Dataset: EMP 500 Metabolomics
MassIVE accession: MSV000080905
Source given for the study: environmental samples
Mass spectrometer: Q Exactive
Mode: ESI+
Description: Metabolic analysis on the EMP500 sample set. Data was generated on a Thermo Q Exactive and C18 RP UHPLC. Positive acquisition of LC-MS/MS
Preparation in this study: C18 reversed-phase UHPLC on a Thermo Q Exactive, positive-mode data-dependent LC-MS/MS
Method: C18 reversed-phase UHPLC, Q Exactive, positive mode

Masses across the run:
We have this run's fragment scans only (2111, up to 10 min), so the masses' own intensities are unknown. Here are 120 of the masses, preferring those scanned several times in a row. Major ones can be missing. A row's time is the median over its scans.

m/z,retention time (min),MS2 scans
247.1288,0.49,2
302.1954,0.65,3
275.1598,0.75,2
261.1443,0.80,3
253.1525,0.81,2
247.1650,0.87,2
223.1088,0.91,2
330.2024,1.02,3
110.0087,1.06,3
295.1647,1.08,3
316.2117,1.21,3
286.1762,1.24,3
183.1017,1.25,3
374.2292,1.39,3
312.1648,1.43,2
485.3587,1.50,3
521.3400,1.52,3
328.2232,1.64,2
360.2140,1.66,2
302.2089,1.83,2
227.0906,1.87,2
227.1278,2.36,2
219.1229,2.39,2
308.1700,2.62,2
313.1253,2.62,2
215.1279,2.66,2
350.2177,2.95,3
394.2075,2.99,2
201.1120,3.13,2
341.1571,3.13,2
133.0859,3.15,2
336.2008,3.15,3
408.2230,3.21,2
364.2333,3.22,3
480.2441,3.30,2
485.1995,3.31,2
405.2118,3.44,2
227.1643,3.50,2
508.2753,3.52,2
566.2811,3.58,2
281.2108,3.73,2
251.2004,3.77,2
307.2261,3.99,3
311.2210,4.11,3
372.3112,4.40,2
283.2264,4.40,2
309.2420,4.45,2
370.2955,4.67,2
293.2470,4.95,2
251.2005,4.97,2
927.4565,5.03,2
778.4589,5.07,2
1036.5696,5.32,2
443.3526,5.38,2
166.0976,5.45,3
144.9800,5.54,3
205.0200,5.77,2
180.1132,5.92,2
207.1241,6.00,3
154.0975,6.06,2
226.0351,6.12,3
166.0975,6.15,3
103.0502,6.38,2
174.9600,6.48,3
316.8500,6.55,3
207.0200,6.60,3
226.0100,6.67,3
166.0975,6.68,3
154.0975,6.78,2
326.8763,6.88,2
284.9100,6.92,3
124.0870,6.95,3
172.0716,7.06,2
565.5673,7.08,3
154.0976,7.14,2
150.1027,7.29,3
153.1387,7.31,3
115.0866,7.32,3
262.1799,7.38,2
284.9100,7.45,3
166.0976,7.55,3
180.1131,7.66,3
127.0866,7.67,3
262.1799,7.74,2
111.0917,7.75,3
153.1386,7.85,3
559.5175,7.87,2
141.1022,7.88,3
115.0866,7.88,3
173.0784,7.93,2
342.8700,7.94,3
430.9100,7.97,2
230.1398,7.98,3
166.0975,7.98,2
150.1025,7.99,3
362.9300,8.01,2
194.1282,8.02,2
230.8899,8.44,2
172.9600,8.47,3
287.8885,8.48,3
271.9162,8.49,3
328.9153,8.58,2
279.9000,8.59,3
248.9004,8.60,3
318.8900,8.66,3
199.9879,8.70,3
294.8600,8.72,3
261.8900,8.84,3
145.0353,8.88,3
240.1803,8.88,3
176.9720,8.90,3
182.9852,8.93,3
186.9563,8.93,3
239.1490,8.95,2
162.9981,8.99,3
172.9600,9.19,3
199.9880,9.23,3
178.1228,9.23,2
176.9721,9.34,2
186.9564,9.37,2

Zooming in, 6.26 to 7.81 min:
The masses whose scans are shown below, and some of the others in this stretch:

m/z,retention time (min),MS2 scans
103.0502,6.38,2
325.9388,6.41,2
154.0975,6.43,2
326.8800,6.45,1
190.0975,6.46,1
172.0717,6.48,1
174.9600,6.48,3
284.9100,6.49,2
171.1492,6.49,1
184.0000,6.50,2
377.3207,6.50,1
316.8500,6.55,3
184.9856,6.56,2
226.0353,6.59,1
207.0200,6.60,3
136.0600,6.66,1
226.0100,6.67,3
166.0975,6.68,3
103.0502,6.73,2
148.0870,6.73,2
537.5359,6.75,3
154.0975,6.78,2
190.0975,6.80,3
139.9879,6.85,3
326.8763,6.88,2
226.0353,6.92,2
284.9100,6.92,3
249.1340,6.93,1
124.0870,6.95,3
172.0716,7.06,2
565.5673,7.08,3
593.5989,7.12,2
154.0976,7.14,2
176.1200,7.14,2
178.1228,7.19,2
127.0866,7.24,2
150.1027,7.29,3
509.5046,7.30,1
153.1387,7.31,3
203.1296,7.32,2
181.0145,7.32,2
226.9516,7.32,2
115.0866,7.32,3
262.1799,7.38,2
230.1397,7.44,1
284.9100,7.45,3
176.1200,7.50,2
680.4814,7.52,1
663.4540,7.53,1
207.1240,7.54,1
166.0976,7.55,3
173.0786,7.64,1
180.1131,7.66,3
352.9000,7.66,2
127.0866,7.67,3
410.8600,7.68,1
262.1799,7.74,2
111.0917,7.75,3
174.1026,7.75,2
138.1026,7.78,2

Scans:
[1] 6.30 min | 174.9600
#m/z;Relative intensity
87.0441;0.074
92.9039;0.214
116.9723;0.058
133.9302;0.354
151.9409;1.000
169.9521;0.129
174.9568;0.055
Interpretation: Reads as inorganic or metal-containing ion.

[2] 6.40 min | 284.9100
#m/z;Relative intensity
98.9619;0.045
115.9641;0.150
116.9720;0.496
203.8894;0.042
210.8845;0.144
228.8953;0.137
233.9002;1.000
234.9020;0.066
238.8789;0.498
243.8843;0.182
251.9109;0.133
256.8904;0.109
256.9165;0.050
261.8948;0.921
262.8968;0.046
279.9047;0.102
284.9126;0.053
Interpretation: Reads as inorganic or metal-containing ion.

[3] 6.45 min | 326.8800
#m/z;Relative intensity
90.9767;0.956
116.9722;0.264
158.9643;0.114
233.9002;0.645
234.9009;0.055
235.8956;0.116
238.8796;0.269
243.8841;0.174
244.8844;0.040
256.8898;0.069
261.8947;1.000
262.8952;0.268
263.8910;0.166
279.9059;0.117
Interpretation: Reads as inorganic or metal-containing ion.

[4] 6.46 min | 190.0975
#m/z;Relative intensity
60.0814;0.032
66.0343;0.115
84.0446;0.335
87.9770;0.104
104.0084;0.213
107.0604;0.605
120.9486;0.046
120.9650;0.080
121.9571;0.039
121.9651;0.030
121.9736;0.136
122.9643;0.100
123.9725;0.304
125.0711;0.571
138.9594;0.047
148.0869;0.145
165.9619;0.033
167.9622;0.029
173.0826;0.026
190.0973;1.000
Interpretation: Ion C10H12N3O+, likely [M+H]+ of C10H11N3O; structure open.
Assigned peaks:
66.0343 C4H4N+
84.0446 C4H6NO+
107.0604 C6H7N2+ (loss of C4H5NO)
125.0711 C6H9N2O+ (loss of C4H3N)
148.0869 C8H10N3+ (loss of C2H2O)
190.0973 C10H12N3O+ precursor
Structure candidates for C10H11N3O [M+H]+, most likely first:
0.20 Cc1cc(C)n2c(=O)cc(C)nc2n1 (in silico)
0.80 something else

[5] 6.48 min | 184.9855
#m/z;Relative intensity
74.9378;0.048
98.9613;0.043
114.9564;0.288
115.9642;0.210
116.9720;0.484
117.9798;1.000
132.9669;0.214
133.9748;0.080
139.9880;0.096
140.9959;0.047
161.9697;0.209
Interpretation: Reads as inorganic or metal-containing ion.

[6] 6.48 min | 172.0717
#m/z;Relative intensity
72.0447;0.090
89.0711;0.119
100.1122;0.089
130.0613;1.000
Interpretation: Ion C6H10N3O3+, likely [M+H]+ of C6H9N3O3; structure open.
Assigned peaks:
72.0447 C3H6NO+
89.0711 C3H9N2O+ (loss of C3HNO2)
130.0613 C4H8N3O2+ (loss of C2H2O)
Structure candidates for C6H9N3O3 [M+H]+, most likely first:
0.11 1-[2-(nitromethylidene)imidazolidin-1-yl]ethanone, CC(=O)N1CCNC1=C[N+](=O)[O-]
0.89 something else

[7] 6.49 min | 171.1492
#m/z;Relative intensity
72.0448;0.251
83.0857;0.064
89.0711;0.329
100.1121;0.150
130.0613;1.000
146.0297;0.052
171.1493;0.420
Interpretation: Ion C9H19N2O+, likely [M+H]+ of C9H18N2O; structure open.

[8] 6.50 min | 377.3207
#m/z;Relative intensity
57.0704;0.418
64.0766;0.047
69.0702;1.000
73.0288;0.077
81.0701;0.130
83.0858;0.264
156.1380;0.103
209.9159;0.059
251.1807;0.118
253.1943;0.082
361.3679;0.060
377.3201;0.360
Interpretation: The ion is C28H41+.
Assigned peaks:
57.0704 C4H9+
69.0702 C5H9+
81.0701 C6H9+
83.0858 C6H11+
251.1807 C19H23+
253.1943 C19H25+
377.3201 C28H41+ precursor

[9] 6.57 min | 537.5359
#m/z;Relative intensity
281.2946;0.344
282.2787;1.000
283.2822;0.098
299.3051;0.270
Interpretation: Tentatively N-[2-(hexadecanoylamino)ethyl]hexadecanamide, CCCCCCCCCCCCCCCC(=O)NCCNC(=O)CCCCCCCCCCCCCCC or a related isomer (C34H68N2O2, [M+H]+). Class: Fatty Acyls.
Assigned peaks:
281.2946 C18H37N2+
282.2787 C18H36NO+
299.3051 C18H39N2O+

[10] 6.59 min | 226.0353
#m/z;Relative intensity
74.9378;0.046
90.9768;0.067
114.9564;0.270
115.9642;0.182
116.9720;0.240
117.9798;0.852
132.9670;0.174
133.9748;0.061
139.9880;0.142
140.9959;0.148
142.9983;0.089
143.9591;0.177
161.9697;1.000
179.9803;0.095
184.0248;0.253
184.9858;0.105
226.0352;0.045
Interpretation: Reads as inorganic or metal-containing ion.

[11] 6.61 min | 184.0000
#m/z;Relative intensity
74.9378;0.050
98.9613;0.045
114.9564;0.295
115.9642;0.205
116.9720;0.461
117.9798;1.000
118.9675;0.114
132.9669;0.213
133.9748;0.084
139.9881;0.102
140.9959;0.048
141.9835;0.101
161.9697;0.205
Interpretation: Reads as inorganic or metal-containing ion.

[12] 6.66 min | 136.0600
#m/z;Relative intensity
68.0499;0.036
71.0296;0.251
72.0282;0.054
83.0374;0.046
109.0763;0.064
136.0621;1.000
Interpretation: Best ion formula, uncertain: C4H10NO4+. This scan alone may not settle the call.

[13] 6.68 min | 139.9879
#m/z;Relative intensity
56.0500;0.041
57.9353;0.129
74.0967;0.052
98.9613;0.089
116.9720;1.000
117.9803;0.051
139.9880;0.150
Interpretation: Reads as inorganic or metal-containing ion. This scan alone may not settle the call.

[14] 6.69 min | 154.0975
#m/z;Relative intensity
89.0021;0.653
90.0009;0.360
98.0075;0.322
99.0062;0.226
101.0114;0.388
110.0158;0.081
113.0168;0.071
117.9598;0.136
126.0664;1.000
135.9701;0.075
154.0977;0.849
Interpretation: Ion C7H12N3O+, likely [M+H]+ of C7H11N3O; structure open. Much of the strong signal is not assigned to this ion.

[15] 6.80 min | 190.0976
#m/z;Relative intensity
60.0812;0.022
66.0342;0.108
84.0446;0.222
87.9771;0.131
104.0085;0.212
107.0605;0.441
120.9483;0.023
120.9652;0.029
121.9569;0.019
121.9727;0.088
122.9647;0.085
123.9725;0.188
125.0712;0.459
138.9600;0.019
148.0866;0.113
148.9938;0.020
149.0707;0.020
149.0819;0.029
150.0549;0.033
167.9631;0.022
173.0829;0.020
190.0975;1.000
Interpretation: Ion C10H12N3O+, likely [M+H]+ of C10H11N3O; structure open.
Assigned peaks:
66.0342 C4H4N+
84.0446 C4H6NO+
107.0605 C6H7N2+ (loss of C4H5NO)
125.0712 C6H9N2O+ (loss of C4H3N)
148.0866 C8H10N3+ (loss of C2H2O)
149.0707 C8H9N2O+ (loss of C2H3N)
190.0975 C10H12N3O+ precursor
Structure candidates for C10H11N3O [M+H]+, most likely first:
0.20 Cc1cc(C)n2c(=O)cc(C)nc2n1 (in silico)
0.80 something else

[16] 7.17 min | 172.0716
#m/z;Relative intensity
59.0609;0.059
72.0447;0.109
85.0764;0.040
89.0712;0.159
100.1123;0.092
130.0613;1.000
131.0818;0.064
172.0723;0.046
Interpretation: Ion C6H10N3O3+, likely [M+H]+ of C6H9N3O3; structure open.
Assigned peaks:
59.0609 C2H7N2+
72.0447 C3H6NO+
85.0764 C4H9N2+ (loss of C2HNO3)
89.0712 C3H9N2O+ (loss of C3HNO2)
130.0613 C4H8N3O2+ (loss of C2H2O)
172.0723 C6H10N3O3+ precursor
Structure candidates for C6H9N3O3 [M+H]+, most likely first:
0.09 CC(=O)NC1CNC(=O)NC1=O (in silico)
0.08 N-(4-methyl-2,5-dioxoimidazolidin-4-yl)acetamide, CC(=O)NC1(C)NC(=O)NC1=O
0.07 N-[(2,5-dioxoimidazolidin-4-yl)methyl]acetamide, CC(=O)NCC1NC(=O)NC1=O
0.05 N-(3-methyl-2,5-dioxoimidazolidin-4-yl)acetamide, CC(=O)NC1C(=O)NC(=O)N1C
0.71 something else

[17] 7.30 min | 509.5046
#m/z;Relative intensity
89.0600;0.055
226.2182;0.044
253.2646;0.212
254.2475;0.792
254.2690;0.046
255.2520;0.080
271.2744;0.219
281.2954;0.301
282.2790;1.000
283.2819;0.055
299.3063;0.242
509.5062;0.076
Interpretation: Ion C32H65N2O2+, likely [M+H]+ of C32H64N2O2; structure open. Class: Fatty Acyls.
Assigned peaks:
226.2182 C14H28NO+
253.2646 C16H33N2+
254.2475 C16H32NO+
271.2744 C16H35N2O+
281.2954 C18H37N2+
282.2790 C18H36NO+
299.3063 C18H39N2O+
509.5062 C32H65N2O2+ precursor
Structure candidates for C32H64N2O2 [M+H]+, most likely first:
0.50 N-[2-(tetradecanoylamino)ethyl]hexadecanamide, CCCCCCCCCCCCCCCC(=O)NCCNC(=O)CCCCCCCCCCCCC
0.50 something else

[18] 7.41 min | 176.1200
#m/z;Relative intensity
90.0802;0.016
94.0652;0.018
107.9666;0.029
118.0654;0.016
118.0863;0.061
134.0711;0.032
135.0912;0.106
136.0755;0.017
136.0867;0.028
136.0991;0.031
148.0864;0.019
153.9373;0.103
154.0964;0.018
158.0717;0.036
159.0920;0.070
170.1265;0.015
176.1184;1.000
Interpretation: The ion is C10H14N3+.
Assigned peaks:
94.0652 C6H8N+ (loss of C4H6N2)
118.0654 C8H8N+ (loss of C2H6N2)
134.0711 C7H8N3+ (loss of C3H6)
135.0912 C8H11N2+ (loss of C2H3N)
136.0867 C7H10N3+ (loss of C3H4)
136.0991 C8H12N2+•
148.0864 C8H10N3+ (loss of C2H4)
159.0920 C10H11N2+ (loss of NH3)
176.1184 C10H14N3+ precursor

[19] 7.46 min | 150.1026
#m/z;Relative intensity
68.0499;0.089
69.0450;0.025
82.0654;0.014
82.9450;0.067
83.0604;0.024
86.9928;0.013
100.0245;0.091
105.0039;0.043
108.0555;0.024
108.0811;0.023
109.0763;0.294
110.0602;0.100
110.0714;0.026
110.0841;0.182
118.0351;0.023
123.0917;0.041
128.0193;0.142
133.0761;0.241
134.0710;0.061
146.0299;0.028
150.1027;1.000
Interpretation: The ion is C8H12N3+.
Assigned peaks:
68.0499 C4H6N+ (loss of C4H6N2)
69.0450 C3H5N2+ (loss of C5H7N)
82.0654 C5H8N+ (loss of C3H4N2)
83.0604 C4H7N2+ (loss of C4H5N)
108.0555 C5H6N3+ (loss of C3H6)
108.0811 C7H10N+ (loss of CH2N2)
109.0763 C6H9N2+ (loss of C2H3N)
110.0714 C5H8N3+ (loss of C3H4)
123.0917 C7H11N2+ (loss of HCN)
133.0761 C8H9N2+ (loss of NH3)
134.0710 C7H8N3+ (loss of CH4)
150.1027 C8H12N3+ precursor

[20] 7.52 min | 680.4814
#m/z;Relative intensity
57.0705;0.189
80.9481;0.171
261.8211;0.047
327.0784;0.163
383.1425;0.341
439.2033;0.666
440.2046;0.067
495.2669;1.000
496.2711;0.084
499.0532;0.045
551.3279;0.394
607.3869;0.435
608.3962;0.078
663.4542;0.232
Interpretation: Likely Tris(2,4-di-tert-butylphenyl)phosphate, CC(C)(C)c1ccc(OP(=O)(Oc2ccc(C(C)(C)C)cc2C(C)(C)C)Oc2ccc(C(C)(C)C)cc2C(C)(C)C)c(C(C)(C)C)c1 (C42H63O4P, [M+NH4]+). Class: Organic phosphoric acids and derivatives.
Assigned peaks:
57.0705 C4H9+
327.0784 C18H16O4P+
383.1425 C22H24O4P+
439.2033 C26H32O4P+
495.2669 C30H40O4P+
551.3279 C34H48O4P+
663.4542 C42H64O4P+ (loss of NH3)
Structure candidates for C42H63O4P [M+NH4]+, most likely first:
0.85 Tris(2,4-di-tert-butylphenyl)phosphate, CC(C)(C)c1ccc(OP(=O)(Oc2ccc(C(C)(C)C)cc2C(C)(C)C)Oc2ccc(C(C)(C)C)cc2C(C)(C)C)c(C(C)(C)C)c1
0.15 something else

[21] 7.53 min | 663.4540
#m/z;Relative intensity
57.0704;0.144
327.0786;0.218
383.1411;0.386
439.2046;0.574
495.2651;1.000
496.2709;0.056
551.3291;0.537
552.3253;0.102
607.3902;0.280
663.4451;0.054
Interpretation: Comes out with scan 20, and together they fit one molecule, C42H63O4P, as [M+NH4]+ there and [M+H]+ here. Level 3: C42H63O4P | [M+H]+ | Tris(2,4-di-tert-butylphenyl)phosphate or isomer | CC(C)(C)c1ccc(OP(=O)(Oc2ccc(C(C)(C)C)cc2C(C)(C)C)Oc2ccc(C(C)(C)C)cc2C(C)(C)C)c(C(C)(C)C)c1. Class: Organic acids and derivatives / Organic phosphoric acids and derivatives.
Assigned peaks:
383.1411 C22H24O4P+
439.2046 C26H32O4P+
495.2651 C30H40O4P+
551.3291 C34H48O4P+
607.3902 C38H56O4P+ (loss of C4H8)

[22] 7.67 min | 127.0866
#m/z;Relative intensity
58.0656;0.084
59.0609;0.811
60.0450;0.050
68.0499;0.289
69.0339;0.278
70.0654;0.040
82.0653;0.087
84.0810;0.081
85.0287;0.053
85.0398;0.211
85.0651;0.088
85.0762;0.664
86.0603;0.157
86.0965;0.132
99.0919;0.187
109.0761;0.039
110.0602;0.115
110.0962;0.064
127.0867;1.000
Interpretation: Ion C6H11N2O+, likely [M+H]+ of C6H10N2O; structure open.
Assigned peaks:
58.0656 C3H8N+ (loss of C3H3NO)
59.0609 C2H7N2+ (loss of C4H4O)
60.0450 C2H6NO+ (loss of C4H5N)
68.0499 C4H6N+ (loss of C2H5NO)
69.0339 C4H5O+ (loss of C2H6N2)
70.0654 C4H8N+ (loss of C2H3NO)
82.0653 C5H8N+ (loss of CH3NO)
84.0810 C5H10N+ (loss of HNCO)
85.0398 C3H5N2O+ (loss of C3H6)
85.0651 C5H9O+ (loss of CH2N2)
85.0762 C4H9N2+ (loss of C2H2O)
86.0603 C4H8NO+ (loss of C2H3N)
99.0919 C5H11N2+ (loss of CO)
109.0761 C6H9N2+ (loss of H2O)
110.0602 C6H8NO+ (loss of NH3)
127.0867 C6H11N2O+ precursor
Structure candidates for C6H10N2O [M+H]+, most likely first:
0.45 2,4-dimethyl-4,5-dihydro-1H-pyrimidin-6-one, CC1=NC(C)CC(=O)N1
0.06 2-methyl-1,4,5,6-tetrahydro-1,3-diazepin-7-one, CC1=NCCCC(=O)N1
0.49 something else

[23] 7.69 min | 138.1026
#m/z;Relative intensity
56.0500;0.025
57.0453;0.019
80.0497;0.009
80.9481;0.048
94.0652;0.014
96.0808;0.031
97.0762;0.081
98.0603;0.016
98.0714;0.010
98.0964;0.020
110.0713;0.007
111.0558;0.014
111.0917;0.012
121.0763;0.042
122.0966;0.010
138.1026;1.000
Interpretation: The ion is C7H12N3+.
Assigned peaks:
56.0500 C3H6N+ (loss of C4H6N2)
57.0453 C2H5N2+ (loss of C5H7N)
80.0497 C5H6N+ (loss of C2H6N2)
94.0652 C6H8N+ (loss of CH4N2)
96.0808 C6H10N+ (loss of CH2N2)
97.0762 C5H9N2+ (loss of C2H3N)
98.0714 C4H8N3+ (loss of C3H4)
98.0964 C6H12N+ (loss of CN2)
110.0713 C5H8N3+ (loss of C2H4)
111.0917 C6H11N2+ (loss of HCN)
121.0763 C7H9N2+ (loss of NH3)
138.1026 C7H12N3+ precursor

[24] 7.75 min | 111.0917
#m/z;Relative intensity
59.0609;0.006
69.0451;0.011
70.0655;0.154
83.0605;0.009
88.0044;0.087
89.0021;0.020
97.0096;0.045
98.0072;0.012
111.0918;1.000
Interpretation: The ion is C6H11N2+.
Assigned peaks:
59.0609 C2H7N2+ (loss of C4H4)
69.0451 C3H5N2+ (loss of C3H6)
70.0655 C4H8N+ (loss of C2H3N)
83.0605 C4H7N2+ (loss of C2H4)
111.0918 C6H11N2+ precursor

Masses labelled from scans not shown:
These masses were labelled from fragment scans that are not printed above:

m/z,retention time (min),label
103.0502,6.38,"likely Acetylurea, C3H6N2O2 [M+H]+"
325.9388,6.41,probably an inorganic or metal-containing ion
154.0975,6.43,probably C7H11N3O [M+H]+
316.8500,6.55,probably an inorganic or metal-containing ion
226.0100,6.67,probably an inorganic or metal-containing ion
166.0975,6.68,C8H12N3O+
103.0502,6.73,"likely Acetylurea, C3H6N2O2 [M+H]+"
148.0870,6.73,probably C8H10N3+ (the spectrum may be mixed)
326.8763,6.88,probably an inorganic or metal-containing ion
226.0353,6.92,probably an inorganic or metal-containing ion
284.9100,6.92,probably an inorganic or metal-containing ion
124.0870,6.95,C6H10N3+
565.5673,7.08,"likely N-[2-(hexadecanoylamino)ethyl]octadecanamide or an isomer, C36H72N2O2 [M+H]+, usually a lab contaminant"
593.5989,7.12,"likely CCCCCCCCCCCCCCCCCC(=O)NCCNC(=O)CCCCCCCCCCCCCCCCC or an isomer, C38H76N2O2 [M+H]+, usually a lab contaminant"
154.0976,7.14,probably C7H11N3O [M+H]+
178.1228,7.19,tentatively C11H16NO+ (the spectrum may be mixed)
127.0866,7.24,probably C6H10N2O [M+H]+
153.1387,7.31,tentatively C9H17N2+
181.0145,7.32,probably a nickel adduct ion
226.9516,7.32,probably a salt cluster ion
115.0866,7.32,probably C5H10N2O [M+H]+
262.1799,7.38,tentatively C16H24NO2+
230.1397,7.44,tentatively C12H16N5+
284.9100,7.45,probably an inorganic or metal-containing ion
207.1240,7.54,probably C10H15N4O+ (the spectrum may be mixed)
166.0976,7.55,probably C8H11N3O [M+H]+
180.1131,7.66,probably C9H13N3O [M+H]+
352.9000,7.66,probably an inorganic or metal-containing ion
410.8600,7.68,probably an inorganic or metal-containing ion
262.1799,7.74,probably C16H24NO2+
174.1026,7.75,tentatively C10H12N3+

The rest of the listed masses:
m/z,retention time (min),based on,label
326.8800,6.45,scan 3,probably an inorganic or metal-containing ion
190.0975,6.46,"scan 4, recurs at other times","probably C10H11N3O [M+H]+ (perhaps background, or a peak's tail)"
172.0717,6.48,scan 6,probably C6H9N3O3 [M+H]+
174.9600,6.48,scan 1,probably an inorganic or metal-containing ion
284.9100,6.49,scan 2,probably an inorganic or metal-containing ion
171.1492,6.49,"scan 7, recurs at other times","probably C9H18N2O [M+H]+ (perhaps background, or a peak's tail)"
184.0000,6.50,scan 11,probably an inorganic or metal-containing ion
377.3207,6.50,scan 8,C28H41+
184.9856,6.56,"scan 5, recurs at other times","probably an inorganic or metal-containing ion (perhaps background, or a peak's tail)"
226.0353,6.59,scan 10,probably an inorganic or metal-containing ion
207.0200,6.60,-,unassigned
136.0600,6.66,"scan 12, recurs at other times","tentatively C4H10NO4+ (perhaps background, or a peak's tail)"
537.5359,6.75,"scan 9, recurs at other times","tentatively N-[2-(hexadecanoylamino)ethyl]hexadecanamide or an isomer, C34H68N2O2 [M+H]+, usually a lab contaminant (perhaps background, or a peak's tail)"
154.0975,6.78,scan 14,probably C7H11N3O [M+H]+ (the spectrum may be mixed)
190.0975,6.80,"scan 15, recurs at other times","probably C10H11N3O [M+H]+ (perhaps background, or a peak's tail)"
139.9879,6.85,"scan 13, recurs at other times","probably an inorganic or metal-containing ion (perhaps background, or a peak's tail)"
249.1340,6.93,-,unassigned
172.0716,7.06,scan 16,probably C6H9N3O3 [M+H]+
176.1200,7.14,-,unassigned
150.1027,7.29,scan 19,C8H12N3+
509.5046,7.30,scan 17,probably C32H64N2O2 [M+H]+
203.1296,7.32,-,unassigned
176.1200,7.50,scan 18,C10H14N3+
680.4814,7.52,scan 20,"likely Tris(2,4-di-tert-butylphenyl)phosphate, C42H63O4P [M+NH4]+, usually a lab contaminant"
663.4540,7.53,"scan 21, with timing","probably [M+H]+ of the molecule that gives 680.4814 (likely Tris(2,4-di-tert-butylphenyl)phosphate), usually a lab contaminant"
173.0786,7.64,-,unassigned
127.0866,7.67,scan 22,probably C6H10N2O [M+H]+
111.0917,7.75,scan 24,C6H11N2+
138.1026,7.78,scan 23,C7H12N3+

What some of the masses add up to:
- At 7.52 min, 2 masses probably come from one molecule, likely Tris(2,4-di-tert-butylphenyl)phosphate (C42H63O4P), usually a lab contaminant: 680.4814 [M+NH4]+ and 663.4540 [M+H]+.